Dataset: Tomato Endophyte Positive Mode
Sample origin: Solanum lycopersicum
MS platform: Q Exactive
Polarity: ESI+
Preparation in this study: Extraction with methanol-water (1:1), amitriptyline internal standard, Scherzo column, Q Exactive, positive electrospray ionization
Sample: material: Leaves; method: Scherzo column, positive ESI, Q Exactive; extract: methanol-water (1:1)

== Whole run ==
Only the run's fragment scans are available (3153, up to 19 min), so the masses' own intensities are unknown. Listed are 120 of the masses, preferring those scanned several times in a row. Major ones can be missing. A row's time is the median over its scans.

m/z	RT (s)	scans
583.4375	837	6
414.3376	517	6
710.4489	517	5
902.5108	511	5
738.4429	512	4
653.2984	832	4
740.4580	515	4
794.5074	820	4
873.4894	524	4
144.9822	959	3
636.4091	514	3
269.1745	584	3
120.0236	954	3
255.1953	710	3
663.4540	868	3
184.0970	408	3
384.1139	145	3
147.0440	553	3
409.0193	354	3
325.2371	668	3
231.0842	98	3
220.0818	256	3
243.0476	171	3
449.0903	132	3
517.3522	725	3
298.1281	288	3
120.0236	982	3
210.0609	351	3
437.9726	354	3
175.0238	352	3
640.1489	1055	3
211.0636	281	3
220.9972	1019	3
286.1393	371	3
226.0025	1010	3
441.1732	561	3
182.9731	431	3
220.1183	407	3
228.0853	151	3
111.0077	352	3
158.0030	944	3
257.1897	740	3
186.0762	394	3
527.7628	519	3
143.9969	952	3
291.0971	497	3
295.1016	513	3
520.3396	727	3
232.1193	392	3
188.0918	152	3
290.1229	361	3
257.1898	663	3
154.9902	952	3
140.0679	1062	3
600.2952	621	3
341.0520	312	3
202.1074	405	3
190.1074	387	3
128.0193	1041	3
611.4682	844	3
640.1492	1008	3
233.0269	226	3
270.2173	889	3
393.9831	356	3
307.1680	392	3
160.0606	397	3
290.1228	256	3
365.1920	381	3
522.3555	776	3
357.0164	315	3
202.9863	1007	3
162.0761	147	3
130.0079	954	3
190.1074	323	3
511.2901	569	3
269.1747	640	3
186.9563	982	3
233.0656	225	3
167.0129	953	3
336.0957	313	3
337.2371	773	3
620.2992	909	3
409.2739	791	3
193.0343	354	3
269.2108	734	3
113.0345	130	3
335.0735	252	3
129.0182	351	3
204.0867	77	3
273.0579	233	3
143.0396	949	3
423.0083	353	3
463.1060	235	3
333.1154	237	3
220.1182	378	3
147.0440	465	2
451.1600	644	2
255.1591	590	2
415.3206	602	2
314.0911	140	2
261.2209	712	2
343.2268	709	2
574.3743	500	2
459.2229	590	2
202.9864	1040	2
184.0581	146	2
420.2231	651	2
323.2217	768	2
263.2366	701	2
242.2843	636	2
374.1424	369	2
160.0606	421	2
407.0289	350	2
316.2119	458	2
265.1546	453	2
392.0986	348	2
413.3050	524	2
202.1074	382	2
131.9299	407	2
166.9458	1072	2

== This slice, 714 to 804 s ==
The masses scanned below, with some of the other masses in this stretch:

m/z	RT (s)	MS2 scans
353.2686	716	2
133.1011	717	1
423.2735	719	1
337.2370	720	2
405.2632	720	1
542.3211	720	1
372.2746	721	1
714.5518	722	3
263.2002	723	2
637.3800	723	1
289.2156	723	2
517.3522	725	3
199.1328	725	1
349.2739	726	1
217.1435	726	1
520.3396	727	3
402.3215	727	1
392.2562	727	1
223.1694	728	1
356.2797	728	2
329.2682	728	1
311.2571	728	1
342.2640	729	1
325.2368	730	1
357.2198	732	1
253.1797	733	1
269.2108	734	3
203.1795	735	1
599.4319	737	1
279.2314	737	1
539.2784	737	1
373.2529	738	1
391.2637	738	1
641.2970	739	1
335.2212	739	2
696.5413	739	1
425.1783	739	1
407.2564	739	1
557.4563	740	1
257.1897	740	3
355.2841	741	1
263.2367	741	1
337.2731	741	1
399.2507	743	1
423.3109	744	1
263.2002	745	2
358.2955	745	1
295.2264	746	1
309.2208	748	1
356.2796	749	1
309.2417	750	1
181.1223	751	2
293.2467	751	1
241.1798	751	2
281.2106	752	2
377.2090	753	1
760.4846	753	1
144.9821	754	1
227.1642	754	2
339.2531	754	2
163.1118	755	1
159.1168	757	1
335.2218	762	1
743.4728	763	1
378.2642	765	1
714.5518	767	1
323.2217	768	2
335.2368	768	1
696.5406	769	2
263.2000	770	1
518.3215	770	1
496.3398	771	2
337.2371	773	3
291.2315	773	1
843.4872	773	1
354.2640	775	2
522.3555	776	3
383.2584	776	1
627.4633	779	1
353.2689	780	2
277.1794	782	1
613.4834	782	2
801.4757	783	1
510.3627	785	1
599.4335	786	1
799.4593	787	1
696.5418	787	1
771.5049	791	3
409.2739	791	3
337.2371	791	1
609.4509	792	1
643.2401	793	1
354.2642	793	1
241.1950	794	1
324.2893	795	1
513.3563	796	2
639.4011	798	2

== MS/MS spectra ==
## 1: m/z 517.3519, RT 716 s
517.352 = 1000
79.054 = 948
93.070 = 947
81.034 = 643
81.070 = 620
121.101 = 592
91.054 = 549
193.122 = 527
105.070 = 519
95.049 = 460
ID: Composition C31H49O6+; not identified further. Estimated probability 0.98.
Peaks: 517.352: C31H49O6+ precursor; 193.122: C12H17O2+; 121.101: C9H13+; 105.070: C8H9+; 95.049: C6H7O+; 93.070: C7H9+; 91.054: C7H7+; 81.070: C6H9+; 81.034: C5H5O+; 79.054: C6H7+

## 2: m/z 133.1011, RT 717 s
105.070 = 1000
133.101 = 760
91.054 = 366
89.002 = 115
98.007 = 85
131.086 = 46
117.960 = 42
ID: Composition C10H13+; not identified further. Possibly formed in the source. Estimated probability 1.00.
Peaks: 133.101: C10H13+ precursor; 105.070: C8H9+ (loss of C2H4); 91.054: C7H7+ (loss of C3H6)

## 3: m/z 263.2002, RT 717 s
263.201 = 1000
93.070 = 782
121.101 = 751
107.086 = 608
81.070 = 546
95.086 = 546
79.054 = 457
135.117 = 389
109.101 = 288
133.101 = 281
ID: Tentatively the lipid FA 17:3;O (C17H28O3, [M+H-H2O]+). Estimated probability 0.55.
Peaks: 263.201: C17H27O2+ precursor; 135.117: C10H15+ (loss of C7H12O2); 133.101: C10H13+ (loss of C7H14O2); 121.101: C9H13+ (loss of C8H14O2); 109.101: C8H13+ (loss of C9H14O2); 107.086: C8H11+ (loss of C9H16O2); 95.086: C7H11+ (loss of C10H16O2); 93.070: C7H9+ (loss of C10H18O2); 81.070: C6H9+ (loss of C11H18O2); 79.054: C6H7+ (loss of C11H20O2)

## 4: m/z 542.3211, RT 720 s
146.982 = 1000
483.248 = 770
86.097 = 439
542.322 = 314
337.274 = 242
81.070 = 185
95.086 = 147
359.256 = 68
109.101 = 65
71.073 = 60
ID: Ion C26H50NNaO7P+, likely [M+Na]+ of C26H50NO7P; structure open. Estimated probability 0.98.
Peaks: 542.322: C26H50NNaO7P+ precursor; 483.248: C23H41NaO7P+ (loss of C3H9N); 359.256: C21H36NaO3+ (loss of C5H14NO4P); 337.274: C21H37O3+; 146.982: C2H5NaO4P+; 109.101: C8H13+; 95.086: C7H11+; 86.097: C5H12N+; 81.070: C6H9+

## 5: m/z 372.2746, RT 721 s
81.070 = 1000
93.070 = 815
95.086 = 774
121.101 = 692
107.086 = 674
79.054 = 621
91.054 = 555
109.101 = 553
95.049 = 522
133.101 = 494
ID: Ion C20H38NO5+, likely [M+NH4]+ of C20H34O5; structure open. Estimated probability 0.88.
Ranked candidates for C20H34O5 [M+NH4]+: CCOC(=O)CCCCCCCC1OC1CC1OC1CC1OC1CC: 0.19; something else: 0.81
Peaks: 133.101: C10H13+; 121.101: C9H13+; 109.101: C8H13+; 107.086: C8H11+; 95.086: C7H11+; 95.049: C6H7O+; 93.070: C7H9+; 91.054: C7H7+; 81.070: C6H9+; 79.054: C6H7+

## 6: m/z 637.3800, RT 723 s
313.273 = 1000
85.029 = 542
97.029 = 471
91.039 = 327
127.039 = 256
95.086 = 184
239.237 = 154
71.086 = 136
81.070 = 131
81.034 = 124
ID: Ion formula probably C31H57O13+.
Peaks: 313.273: C19H37O3+; 239.237: C16H31O+; 127.039: C6H7O3+; 97.029: C5H5O2+; 95.086: C7H11+; 91.039: C3H7O3+; 85.029: C4H5O2+; 81.070: C6H9+; 81.034: C5H5O+; 71.086: C5H11+

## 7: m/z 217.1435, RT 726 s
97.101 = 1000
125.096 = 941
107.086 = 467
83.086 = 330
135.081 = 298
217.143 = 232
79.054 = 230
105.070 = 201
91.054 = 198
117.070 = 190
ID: Composition C11H21O4+; not identified further. Estimated probability 1.00.
Peaks: 217.143: C11H21O4+ precursor; 135.081: C9H11O+; 125.096: C8H13O+ (loss of C3H8O3); 117.070: C9H9+; 107.086: C8H11+; 105.070: C8H9+; 97.101: C7H13+ (loss of C4H8O4); 91.054: C7H7+; 83.086: C6H11+ (loss of C5H10O4); 79.054: C6H7+

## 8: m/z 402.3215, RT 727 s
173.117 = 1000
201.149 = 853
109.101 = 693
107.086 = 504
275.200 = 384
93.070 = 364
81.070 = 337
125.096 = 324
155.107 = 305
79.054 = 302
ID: Ion formula probably C22H44NO5+. Estimated probability 0.50.
Peaks: 201.149: C11H21O3+; 173.117: C9H17O3+; 155.107: C9H15O2+; 125.096: C8H13O+; 109.101: C8H13+; 107.086: C8H11+; 93.070: C7H9+; 81.070: C6H9+; 79.054: C6H7+

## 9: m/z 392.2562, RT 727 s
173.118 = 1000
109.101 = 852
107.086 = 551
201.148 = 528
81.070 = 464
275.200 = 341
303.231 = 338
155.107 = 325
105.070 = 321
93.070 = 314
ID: By mass alone: 173.118 C9H17O3+, 155.107 C9H15O2+, 109.101 C8H13+, 107.086 C8H11+, 105.070 C8H9+, 93.070 C7H9+, 81.070 C6H9+. Ranked ion formulas (unconfirmed): C19H39NO5P+ 0.16.

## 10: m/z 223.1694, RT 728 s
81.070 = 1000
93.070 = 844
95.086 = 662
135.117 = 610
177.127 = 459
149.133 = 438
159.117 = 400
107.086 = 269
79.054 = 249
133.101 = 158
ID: Composition C14H23O2+; not identified further. Estimated probability 1.00.
Peaks: 177.127: C12H17O+ (loss of C2H6O); 159.117: C12H15+; 149.133: C11H17+ (loss of C3H6O2); 135.117: C10H15+ (loss of C4H8O2); 133.101: C10H13+ (loss of C4H10O2); 107.086: C8H11+ (loss of C6H12O2); 95.086: C7H11+ (loss of C7H12O2); 93.070: C7H9+ (loss of C7H14O2); 81.070: C6H9+ (loss of C8H14O2); 79.054: C6H7+ (loss of C8H16O2)

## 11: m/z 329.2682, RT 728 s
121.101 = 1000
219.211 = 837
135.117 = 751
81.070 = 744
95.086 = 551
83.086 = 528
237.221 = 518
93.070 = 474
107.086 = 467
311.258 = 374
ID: Ion C19H37O4+, likely [M+H]+ of C19H36O4; structure open. Estimated probability 0.99.
Peaks: 311.258: C19H35O3+ (loss of H2O); 237.221: C16H29O+ (loss of C3H8O3); 219.211: C16H27+; 135.117: C10H15+; 121.101: C9H13+; 107.086: C8H11+; 95.086: C7H11+; 93.070: C7H9+; 83.086: C6H11+; 81.070: C6H9+

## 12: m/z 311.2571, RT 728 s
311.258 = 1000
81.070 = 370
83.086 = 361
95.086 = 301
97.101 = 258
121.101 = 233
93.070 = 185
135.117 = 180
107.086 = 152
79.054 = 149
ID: Comes out with scan 11, and together they fit one molecule, C19H36O4, as [M+H]+ there and [M+H-H2O]+ here. The ion is then C19H35O3+.
Peaks: 311.258: C19H35O3+ precursor; 135.117: C10H15+ (loss of C9H20O3); 121.101: C9H13+ (loss of C10H22O3); 107.086: C8H11+; 97.101: C7H13+; 95.086: C7H11+; 93.070: C7H9+; 83.086: C6H11+; 81.070: C6H9+; 79.054: C6H7+

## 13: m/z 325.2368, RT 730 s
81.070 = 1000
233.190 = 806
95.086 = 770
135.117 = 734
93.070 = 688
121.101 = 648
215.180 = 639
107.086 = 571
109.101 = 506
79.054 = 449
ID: Likely the lipid MG 16:3 (C19H32O4, [M+H]+). Estimated probability 0.87.
Peaks: 233.190: C16H25O+ (loss of C3H8O3); 215.180: C16H23+; 135.117: C10H15+ (loss of C9H18O4); 121.101: C9H13+; 109.101: C8H13+; 107.086: C8H11+; 95.086: C7H11+; 93.070: C7H9+; 81.070: C6H9+; 79.054: C6H7+

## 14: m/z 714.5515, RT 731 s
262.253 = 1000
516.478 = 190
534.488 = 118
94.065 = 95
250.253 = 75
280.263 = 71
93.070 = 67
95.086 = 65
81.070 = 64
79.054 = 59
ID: Tentatively the lipid HexCer 34:2;O3 (C40H75NO9, [M+H]+). Estimated probability 0.62.
Peaks: 534.488: C34H64NO3+ (loss of C6H12O6); 516.478: C34H62NO2+ (loss of C6H14O7); 280.263: C18H34NO+; 262.253: C18H32N+; 250.253: C17H32N+; 95.086: C7H11+; 94.065: C6H8N+; 93.070: C7H9+; 81.070: C6H9+; 79.054: C6H7+

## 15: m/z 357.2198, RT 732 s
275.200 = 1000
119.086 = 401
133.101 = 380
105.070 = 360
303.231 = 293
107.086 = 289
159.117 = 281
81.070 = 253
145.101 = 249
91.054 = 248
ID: By mass alone: 159.117 C12H15+, 145.101 C11H13+, 133.101 C10H13+, 119.086 C9H11+, 107.086 C8H11+, 105.070 C8H9+, 91.054 C7H7+, 81.070 C6H9+. Possible markers: 91.054 (benzyl or tropylium). Ranked ion formulas (unconfirmed): C18H33N2O3S+ 0.10. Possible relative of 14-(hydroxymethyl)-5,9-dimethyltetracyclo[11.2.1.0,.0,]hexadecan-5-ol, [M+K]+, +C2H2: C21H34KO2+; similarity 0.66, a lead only.

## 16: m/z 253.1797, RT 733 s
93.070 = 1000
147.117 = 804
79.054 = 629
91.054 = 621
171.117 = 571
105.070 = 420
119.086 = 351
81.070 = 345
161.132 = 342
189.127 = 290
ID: Composition C15H25O3+; not identified further. Estimated probability 1.00.
Peaks: 189.127: C13H17O+; 171.117: C13H15+; 161.132: C12H17+ (loss of C3H8O3); 147.117: C11H15+ (loss of C4H10O3); 119.086: C9H11+ (loss of C6H14O3); 105.070: C8H9+ (loss of C7H16O3); 93.070: C7H9+ (loss of C8H16O3); 91.054: C7H7+ (loss of C8H18O3); 81.070: C6H9+ (loss of C9H16O3); 79.054: C6H7+ (loss of C9H18O3)

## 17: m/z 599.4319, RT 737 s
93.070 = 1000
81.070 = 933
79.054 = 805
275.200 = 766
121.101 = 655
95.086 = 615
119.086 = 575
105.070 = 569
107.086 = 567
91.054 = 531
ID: Ranked ion formulas (unconfirmed): C37H59O6+ 0.90. If C37H59O6+: peaks explained: 275.200 C18H27O2+, 121.101 C9H13+, 119.086 C9H11+, 107.086 C8H11+, 105.070 C8H9+, 95.086 C7H11+, 93.070 C7H9+, 91.054 C7H7+, 81.070 C6H9+, 79.054 C6H7+.

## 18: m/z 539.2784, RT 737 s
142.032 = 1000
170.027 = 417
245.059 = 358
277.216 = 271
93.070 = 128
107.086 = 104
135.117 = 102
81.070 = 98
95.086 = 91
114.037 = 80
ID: By mass alone: 135.117 C10H15+, 107.086 C8H11+, 95.086 C7H11+, 93.070 C7H9+, 81.070 C6H9+. Ranked ion formulas (unconfirmed): C27H43N2O7S+ 0.47.

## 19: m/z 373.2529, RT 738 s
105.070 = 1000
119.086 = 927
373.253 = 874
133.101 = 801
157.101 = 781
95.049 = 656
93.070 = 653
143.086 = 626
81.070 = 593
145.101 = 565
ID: Ion formula probably C27H33O+. Another ion of the same compound would help confirm this. Estimated probability 0.80.
Peaks: 373.253: C27H33O+ precursor; 157.101: C12H13+; 145.101: C11H13+; 143.086: C11H11+; 133.101: C10H13+; 119.086: C9H11+; 105.070: C8H9+; 95.049: C6H7O+; 93.070: C7H9+; 81.070: C6H9+

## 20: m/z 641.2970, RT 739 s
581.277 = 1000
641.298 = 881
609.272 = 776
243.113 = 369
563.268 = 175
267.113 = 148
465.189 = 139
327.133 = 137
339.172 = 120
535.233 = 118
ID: Ion formula probably C36H41N4O7+. This spectrum alone may not be enough to confirm it. Estimated probability 0.59.
Peaks: 641.298: C36H41N4O7+ precursor; 609.272: C35H37N4O6+ (loss of CH4O); 581.277: C34H37N4O5+ (loss of C2H4O2); 535.233: C32H31N4O4+ (loss of C4H10O3); 465.189: C25H27N3O6+•; 339.172: C20H23N2O3+; 327.133: C18H19N2O4+; 267.113: C16H15N2O2+; 243.113: C14H15N2O2+

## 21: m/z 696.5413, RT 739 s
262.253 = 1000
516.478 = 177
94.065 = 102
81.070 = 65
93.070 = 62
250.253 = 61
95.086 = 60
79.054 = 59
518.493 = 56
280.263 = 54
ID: Tentatively the lipid HexCer 34:3;O2 (C40H73NO8, [M+H]+). Estimated probability 0.56.
Peaks: 518.493: C34H64NO2+ (loss of C6H10O6); 516.478: C34H62NO2+ (loss of C6H12O6); 280.263: C18H34NO+; 262.253: C18H32N+; 250.253: C17H32N+; 95.086: C7H11+; 94.065: C6H8N+; 93.070: C7H9+; 81.070: C6H9+; 79.054: C6H7+

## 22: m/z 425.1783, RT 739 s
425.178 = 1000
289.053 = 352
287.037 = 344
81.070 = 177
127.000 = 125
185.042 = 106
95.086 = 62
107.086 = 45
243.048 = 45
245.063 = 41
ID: Tentatively C=CC(C)(CCC=C(C)C)OC1OC(COC(=O)CC(=O)O)C(O)C(O)C1O or a related isomer (C19H30O9, [M+Na]+). Estimated probability 0.50.
Ranked candidates for C19H30O9 [M+Na]+: C=CC(C)(CCC=C(C)C)OC1OC(COC(=O)CC(=O)O)C(O)C(O)C1O: 0.24; CC(C)=CCCC(C)=CCOC1OC(COC(=O)CC(=O)O)C(O)C(O)C1O: 0.16; something else: 0.60
Peaks: 425.178: C19H30NaO9+ precursor; 289.053: C9H14NaO9+ (loss of C10H16); 287.037: C9H12NaO9+ (loss of C10H18); 245.063: C8H14NaO7+ (loss of C11H16O2); 243.048: C8H12NaO7+ (loss of C11H18O2); 185.042: C6H10NaO5+; 127.000: C3H4NaO4+; 107.086: C8H11+; 95.086: C7H11+; 81.070: C6H9+

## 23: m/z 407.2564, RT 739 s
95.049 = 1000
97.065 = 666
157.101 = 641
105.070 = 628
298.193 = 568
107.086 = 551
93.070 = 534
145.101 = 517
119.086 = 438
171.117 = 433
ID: Ion formula probably C27H35O3+. Estimated probability 0.81.
Peaks: 298.193: C20H26O2+•; 171.117: C13H15+; 157.101: C12H13+; 145.101: C11H13+; 119.086: C9H11+; 107.086: C8H11+; 105.070: C8H9+; 97.065: C6H9O+; 95.049: C6H7O+; 93.070: C7H9+

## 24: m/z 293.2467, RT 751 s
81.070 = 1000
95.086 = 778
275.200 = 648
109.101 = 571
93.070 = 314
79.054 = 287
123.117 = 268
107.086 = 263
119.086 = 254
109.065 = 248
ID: Tentatively the lipid FA 18:3 methyl ester (C19H32O2, [M+H]+). Estimated probability 0.54.
Peaks: 123.117: C9H15+ (loss of C10H18O2); 119.086: C9H11+ (loss of C10H22O2); 109.101: C8H13+ (loss of C11H20O2); 109.065: C7H9O+ (loss of C12H24O); 107.086: C8H11+ (loss of C11H22O2); 95.086: C7H11+ (loss of C12H22O2); 93.070: C7H9+; 81.070: C6H9+; 79.054: C6H7+

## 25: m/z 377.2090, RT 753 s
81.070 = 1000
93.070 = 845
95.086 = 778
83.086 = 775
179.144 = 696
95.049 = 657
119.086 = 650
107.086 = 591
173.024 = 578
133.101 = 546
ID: Ion formula probably C20H34KO4+. Estimated probability 0.84.
Peaks: 179.144: C12H19O+ (loss of C8H15KO3); 133.101: C10H13+; 119.086: C9H11+; 107.086: C8H11+; 95.086: C7H11+; 95.049: C6H7O+; 93.070: C7H9+; 83.086: C6H11+; 81.070: C6H9+

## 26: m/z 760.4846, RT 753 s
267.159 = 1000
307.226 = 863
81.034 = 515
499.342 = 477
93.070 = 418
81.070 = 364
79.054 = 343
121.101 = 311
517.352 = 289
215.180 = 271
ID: Ion formula probably C39H70NO13+. Estimated probability 0.62.
Peaks: 307.226: C19H31O3+; 267.159: C15H23O4+; 215.180: C16H23+; 121.101: C9H13+; 93.070: C7H9+; 81.070: C6H9+; 81.034: C5H5O+; 79.054: C6H7+

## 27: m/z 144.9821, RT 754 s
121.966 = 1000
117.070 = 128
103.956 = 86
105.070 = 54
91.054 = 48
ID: No confident match or formula.

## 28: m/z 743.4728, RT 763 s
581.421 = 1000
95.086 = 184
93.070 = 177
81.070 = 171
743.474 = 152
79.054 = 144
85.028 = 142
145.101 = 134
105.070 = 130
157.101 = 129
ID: Precursor loses C6H10O5 to 581.421. Ranked ion formulas (unconfirmed): C43H67O10+ 0.67. If right, neutral C43H66O10, [M+H]+. If C43H67O10+: peaks explained: 581.421 C37H57O5+, 157.101 C12H13+, 145.101 C11H13+, 105.070 C8H9+, 95.086 C7H11+, 93.070 C7H9+, 85.028 C4H5O2+, 81.070 C6H9+, 79.054 C6H7+.

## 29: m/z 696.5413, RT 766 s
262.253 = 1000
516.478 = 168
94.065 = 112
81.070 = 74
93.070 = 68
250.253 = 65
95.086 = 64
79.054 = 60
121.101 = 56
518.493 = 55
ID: Tentatively the lipid HexCer 34:3;O2 (C40H73NO8, [M+H]+). Estimated probability 0.56.
Peaks: 518.493: C34H64NO2+ (loss of C6H10O6); 516.478: C34H62NO2+ (loss of C6H12O6); 262.253: C18H32N+; 250.253: C17H32N+; 121.101: C9H13+; 95.086: C7H11+; 94.065: C6H8N+; 93.070: C7H9+; 81.070: C6H9+; 79.054: C6H7+

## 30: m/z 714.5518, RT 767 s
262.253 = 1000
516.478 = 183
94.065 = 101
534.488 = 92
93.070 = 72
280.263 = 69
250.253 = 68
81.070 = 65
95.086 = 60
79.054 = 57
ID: Tentatively the lipid HexCer 34:2;O3 (C40H75NO9, [M+H]+). Estimated probability 0.62.
Peaks: 534.488: C34H64NO3+ (loss of C6H12O6); 516.478: C34H62NO2+ (loss of C6H14O7); 280.263: C18H34NO+; 262.253: C18H32N+; 250.253: C17H32N+; 95.086: C7H11+; 94.065: C6H8N+; 93.070: C7H9+; 81.070: C6H9+; 79.054: C6H7+

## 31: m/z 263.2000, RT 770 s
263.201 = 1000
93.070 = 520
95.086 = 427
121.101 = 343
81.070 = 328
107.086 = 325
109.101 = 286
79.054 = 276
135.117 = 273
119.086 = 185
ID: Tentatively the lipid FA 17:3;O (C17H28O3, [M+H-H2O]+). Estimated probability 0.55.
Peaks: 263.201: C17H27O2+ precursor; 135.117: C10H15+ (loss of C7H12O2); 121.101: C9H13+ (loss of C8H14O2); 119.086: C9H11+ (loss of C8H16O2); 109.101: C8H13+ (loss of C9H14O2); 107.086: C8H11+ (loss of C9H16O2); 95.086: C7H11+ (loss of C10H16O2); 93.070: C7H9+ (loss of C10H18O2); 81.070: C6H9+ (loss of C11H18O2); 79.054: C6H7+ (loss of C11H20O2)

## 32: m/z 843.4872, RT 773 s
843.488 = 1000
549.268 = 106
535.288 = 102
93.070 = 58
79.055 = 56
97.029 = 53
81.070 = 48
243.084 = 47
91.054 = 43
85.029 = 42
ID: Ion C45H72NaO13+, likely [M+Na]+ of C45H72O13; structure open. This scan alone may not settle the call. Estimated probability 0.86.
Peaks: 843.488: C45H72NaO13+ precursor; 243.084: C9H16NaO6+; 97.029: C5H5O2+; 93.070: C7H9+; 91.054: C7H7+; 85.029: C4H5O2+; 81.070: C6H9+; 79.055: C6H7+

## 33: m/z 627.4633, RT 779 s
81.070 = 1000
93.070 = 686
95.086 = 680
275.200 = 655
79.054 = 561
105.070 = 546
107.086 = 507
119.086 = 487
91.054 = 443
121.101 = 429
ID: Ion C39H63O6+, likely [M+H]+ of C39H62O6; structure open. Estimated probability 0.70.
Peaks: 275.200: C18H27O2+; 121.101: C9H13+; 119.086: C9H11+; 107.086: C8H11+; 105.070: C8H9+; 95.086: C7H11+; 93.070: C7H9+; 91.054: C7H7+; 81.070: C6H9+; 79.054: C6H7+

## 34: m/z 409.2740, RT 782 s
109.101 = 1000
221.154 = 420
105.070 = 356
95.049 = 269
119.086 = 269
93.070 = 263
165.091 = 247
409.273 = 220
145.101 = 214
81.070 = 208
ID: Ion C27H37O3+, likely [M+H]+ of C27H36O3; structure open. Estimated probability 0.81.
Ranked candidates for C27H36O3 [M+H]+: Apo-10'-violaxanthal, CC(C=CC=O)=CC=CC=C(C)C=CC=C(C)C=CC12OC1(C)CC(O)CC2(C)C: 0.23; CC(C=CC=O)=CC=CC=C(C)C=CC=C(C)C1C=C2C(C)(C)CC(O)CC2(C)O1 (in silico): 0.05; CC(=O)CCCC(C)(C)C(=O)C=CC(C)=CC=CC(C)=CC=CC=C(C)C=CC=O: 0.03; something else: 0.69
Peaks: 409.273: C27H37O3+ precursor; 221.154: C14H21O2+ (loss of C13H16O); 165.091: C10H13O2+; 145.101: C11H13+; 119.086: C9H11+; 109.101: C8H13+; 105.070: C8H9+; 95.049: C6H7O+; 93.070: C7H9+; 81.070: C6H9+

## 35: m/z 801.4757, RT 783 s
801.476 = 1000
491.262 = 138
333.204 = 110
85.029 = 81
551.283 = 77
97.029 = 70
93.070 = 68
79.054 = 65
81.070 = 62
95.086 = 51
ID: Ion C43H70NaO12+, likely [M+Na]+ of C43H70O12; structure open. Estimated probability 0.74.
Peaks: 801.476: C43H70NaO12+ precursor; 491.262: C25H40NaO8+; 333.204: C18H30NaO4+; 97.029: C5H5O2+; 95.086: C7H11+; 93.070: C7H9+; 85.029: C4H5O2+; 81.070: C6H9+; 79.054: C6H7+

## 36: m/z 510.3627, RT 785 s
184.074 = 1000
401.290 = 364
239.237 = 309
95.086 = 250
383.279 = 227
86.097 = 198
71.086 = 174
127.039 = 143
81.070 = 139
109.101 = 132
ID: By mass alone: 127.039 C6H7O3+, 109.101 C8H13+, 95.086 C7H11+, 86.097 C5H12N+, 81.070 C6H9+, 71.086 C5H11+.

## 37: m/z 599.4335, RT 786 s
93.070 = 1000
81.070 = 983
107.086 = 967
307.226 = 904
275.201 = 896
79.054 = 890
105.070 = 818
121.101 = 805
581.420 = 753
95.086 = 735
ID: By mass alone: 121.101 C9H13+, 107.086 C8H11+, 105.070 C8H9+, 95.086 C7H11+, 93.070 C7H9+, 81.070 C6H9+, 79.054 C6H7+. Ranked ion formulas (unconfirmed): C34H63O6S+ 0.21.

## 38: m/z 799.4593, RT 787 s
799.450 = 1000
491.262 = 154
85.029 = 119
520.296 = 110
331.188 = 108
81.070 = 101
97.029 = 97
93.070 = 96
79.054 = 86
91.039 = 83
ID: By mass alone: 97.029 C5H5O2+, 93.070 C7H9+, 91.039 C3H7O3+, 85.029 C4H5O2+, 81.070 C6H9+, 79.054 C6H7+.

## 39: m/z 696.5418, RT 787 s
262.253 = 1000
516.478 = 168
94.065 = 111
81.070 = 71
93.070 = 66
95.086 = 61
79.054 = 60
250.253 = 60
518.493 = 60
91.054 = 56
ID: Tentatively the lipid HexCer 34:3;O2 (C40H73NO8, [M+H]+). Estimated probability 0.56.
Peaks: 518.493: C34H64NO2+ (loss of C6H10O6); 516.478: C34H62NO2+ (loss of C6H12O6); 262.253: C18H32N+; 250.253: C17H32N+; 95.086: C7H11+; 94.065: C6H8N+; 93.070: C7H9+; 91.054: C7H7+; 81.070: C6H9+; 79.054: C6H7+

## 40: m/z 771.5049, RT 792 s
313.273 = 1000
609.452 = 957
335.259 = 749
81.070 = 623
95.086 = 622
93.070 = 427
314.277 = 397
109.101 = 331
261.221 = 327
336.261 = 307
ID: Precursor loses C6H10O5 to 609.452. By mass alone: 109.101 C8H13+, 95.086 C7H11+, 93.070 C7H9+, 81.070 C6H9+.

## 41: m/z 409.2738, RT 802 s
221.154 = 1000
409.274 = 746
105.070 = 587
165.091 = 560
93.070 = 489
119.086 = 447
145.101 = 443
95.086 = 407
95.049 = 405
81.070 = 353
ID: Ion C27H37O3+, likely [M+H]+ of C27H36O3; structure open. Estimated probability 0.82.
Ranked candidates for C27H36O3 [M+H]+: Apo-10'-violaxanthal, CC(C=CC=O)=CC=CC=C(C)C=CC=C(C)C=CC12OC1(C)CC(O)CC2(C)C: 0.23; CC(C=CC=O)=CC=CC=C(C)C=CC=C(C)C1C=C2C(C)(C)CC(O)CC2(C)O1 (in silico): 0.05; CC(=O)CCCC(C)(C)C(=O)C=CC(C)=CC=CC(C)=CC=CC=C(C)C=CC=O: 0.03; something else: 0.69
Peaks: 409.274: C27H37O3+ precursor; 221.154: C14H21O2+ (loss of C13H16O); 165.091: C10H13O2+; 145.101: C11H13+; 119.086: C9H11+; 105.070: C8H9+; 95.086: C7H11+; 95.049: C6H7O+; 93.070: C7H9+; 81.070: C6H9+

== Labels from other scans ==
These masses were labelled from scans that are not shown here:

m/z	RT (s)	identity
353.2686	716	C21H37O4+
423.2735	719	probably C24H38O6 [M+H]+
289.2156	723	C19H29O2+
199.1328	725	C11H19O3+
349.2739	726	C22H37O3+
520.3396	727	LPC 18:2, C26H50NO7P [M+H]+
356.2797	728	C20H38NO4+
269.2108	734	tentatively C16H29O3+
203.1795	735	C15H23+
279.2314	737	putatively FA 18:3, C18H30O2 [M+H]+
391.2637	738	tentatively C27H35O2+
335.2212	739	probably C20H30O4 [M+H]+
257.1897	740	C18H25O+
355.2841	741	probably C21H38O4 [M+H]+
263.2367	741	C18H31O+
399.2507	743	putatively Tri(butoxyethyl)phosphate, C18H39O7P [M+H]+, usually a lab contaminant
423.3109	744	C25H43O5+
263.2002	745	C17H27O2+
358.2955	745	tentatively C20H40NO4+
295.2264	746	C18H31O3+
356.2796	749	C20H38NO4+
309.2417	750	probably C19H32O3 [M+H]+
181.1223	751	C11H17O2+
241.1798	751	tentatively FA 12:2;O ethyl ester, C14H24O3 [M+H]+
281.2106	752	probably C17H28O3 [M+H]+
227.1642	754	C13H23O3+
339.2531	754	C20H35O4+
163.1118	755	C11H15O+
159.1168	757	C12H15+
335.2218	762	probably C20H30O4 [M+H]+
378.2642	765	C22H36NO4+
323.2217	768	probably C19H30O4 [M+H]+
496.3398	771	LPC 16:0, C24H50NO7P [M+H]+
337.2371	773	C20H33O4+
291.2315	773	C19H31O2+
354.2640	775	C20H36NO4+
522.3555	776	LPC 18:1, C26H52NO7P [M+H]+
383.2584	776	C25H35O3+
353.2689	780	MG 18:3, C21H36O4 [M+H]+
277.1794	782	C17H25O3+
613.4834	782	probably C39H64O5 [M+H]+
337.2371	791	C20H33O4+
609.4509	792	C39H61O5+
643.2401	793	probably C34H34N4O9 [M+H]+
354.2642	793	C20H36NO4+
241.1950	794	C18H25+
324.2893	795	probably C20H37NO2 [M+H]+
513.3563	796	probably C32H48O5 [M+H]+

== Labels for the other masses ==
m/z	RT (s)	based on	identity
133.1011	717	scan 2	C10H13+
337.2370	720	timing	probably [M+H-H2O]+ of the molecule that gives 372.2746 (C20H34O5)
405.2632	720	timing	probably [M+H-H2O]+ of the molecule that gives 423.2735 (C24H38O6)
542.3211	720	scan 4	probably C26H50NO7P [M+Na]+
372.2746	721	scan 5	probably C20H34O5 [M+NH4]+
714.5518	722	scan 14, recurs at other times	tentatively HexCer 34:2;O3, C40H75NO9 [M+H]+ (perhaps background, or a peak's tail)
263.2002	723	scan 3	tentatively FA 17:3;O, C17H28O3 [M+H-H2O]+
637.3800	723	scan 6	tentatively C31H57O13+
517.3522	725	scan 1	C31H49O6+
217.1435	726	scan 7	C11H21O4+
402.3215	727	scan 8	tentatively C22H44NO5+
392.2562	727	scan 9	unassigned
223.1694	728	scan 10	C14H23O2+
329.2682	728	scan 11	probably C19H36O4 [M+H]+
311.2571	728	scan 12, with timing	probably [M+H-H2O]+ of the molecule that gives 329.2682 (C19H36O4)
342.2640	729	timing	probably [M+NH4]+ of the molecule that gives 325.2368 (likely MG 16:3)
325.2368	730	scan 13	likely MG 16:3, C19H32O4 [M+H]+
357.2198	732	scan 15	unassigned
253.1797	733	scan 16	C15H25O3+
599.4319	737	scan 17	unassigned
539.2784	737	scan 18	unassigned
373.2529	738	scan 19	tentatively C27H33O+
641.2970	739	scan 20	tentatively C36H41N4O7+
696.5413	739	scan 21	tentatively HexCer 34:3;O2, C40H73NO8 [M+H]+
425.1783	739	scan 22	tentatively C=CC(C)(CCC=C(C)C)OC1OC(COC(=O)CC(=O)O)C(O)C(O)C1O or an isomer, C19H30O9 [M+Na]+
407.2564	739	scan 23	tentatively C27H35O3+
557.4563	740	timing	probably [2M+H]+ of the molecule that gives 279.2314 (putatively FA 18:3)
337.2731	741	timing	probably [M+H-H2O]+ of the molecule that gives 355.2841 (C21H38O4)
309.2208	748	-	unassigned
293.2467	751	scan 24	tentatively FA 18:3 methyl ester, C19H32O2 [M+H]+
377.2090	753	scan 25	tentatively C20H34KO4+
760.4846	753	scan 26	tentatively C39H70NO13+
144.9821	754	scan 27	unassigned
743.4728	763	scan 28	unassigned
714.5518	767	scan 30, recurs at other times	tentatively HexCer 34:2;O3, C40H75NO9 [M+H]+ (perhaps background, or a peak's tail)
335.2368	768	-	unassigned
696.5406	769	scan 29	tentatively HexCer 34:3;O2, C40H73NO8 [M+H]+
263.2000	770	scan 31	tentatively FA 17:3;O, C17H28O3 [M+H-H2O]+
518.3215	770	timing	probably [M+Na]+ of the molecule that gives 496.3398 (LPC 16:0)
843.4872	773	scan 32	probably C45H72O13 [M+Na]+
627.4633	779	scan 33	probably C39H62O6 [M+H]+
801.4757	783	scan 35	probably C43H70O12 [M+Na]+
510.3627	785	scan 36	unassigned
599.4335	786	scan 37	unassigned
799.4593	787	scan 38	unassigned
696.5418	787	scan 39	tentatively HexCer 34:3;O2, C40H73NO8 [M+H]+
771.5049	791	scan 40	unassigned
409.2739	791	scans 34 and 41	probably C27H36O3 [M+H]+
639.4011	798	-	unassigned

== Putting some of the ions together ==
- At 719 s, 2 masses probably come from one molecule, C24H38O6: 423.2735 [M+H]+ and 405.2632 [M+H-H2O]+.
- At 721 s, 2 masses probably come from one molecule, C20H34O5: 372.2746 [M+NH4]+ and 337.2370 [M+H-H2O]+.
- At 728 s, 2 masses probably come from one molecule, C19H36O4: 329.2682 [M+H]+ and 311.2571 [M+H-H2O]+.
- At 730 s, 2 masses probably come from one molecule, likely MG 16:3 (C19H32O4): 325.2368 [M+H]+ and 342.2640 [M+NH4]+.
- At 737 s, 2 masses probably come from one molecule, putatively FA 18:3 (C18H30O2): 279.2314 [M+H]+ and 557.4563 [2M+H]+.
- At 741 s, 2 masses probably come from one molecule, C21H38O4: 355.2841 [M+H]+ and 337.2731 [M+H-H2O]+.
- At 771 s, 2 masses probably come from one molecule, LPC 16:0 (C24H50NO7P): 496.3398 [M+H]+ and 518.3215 [M+Na]+.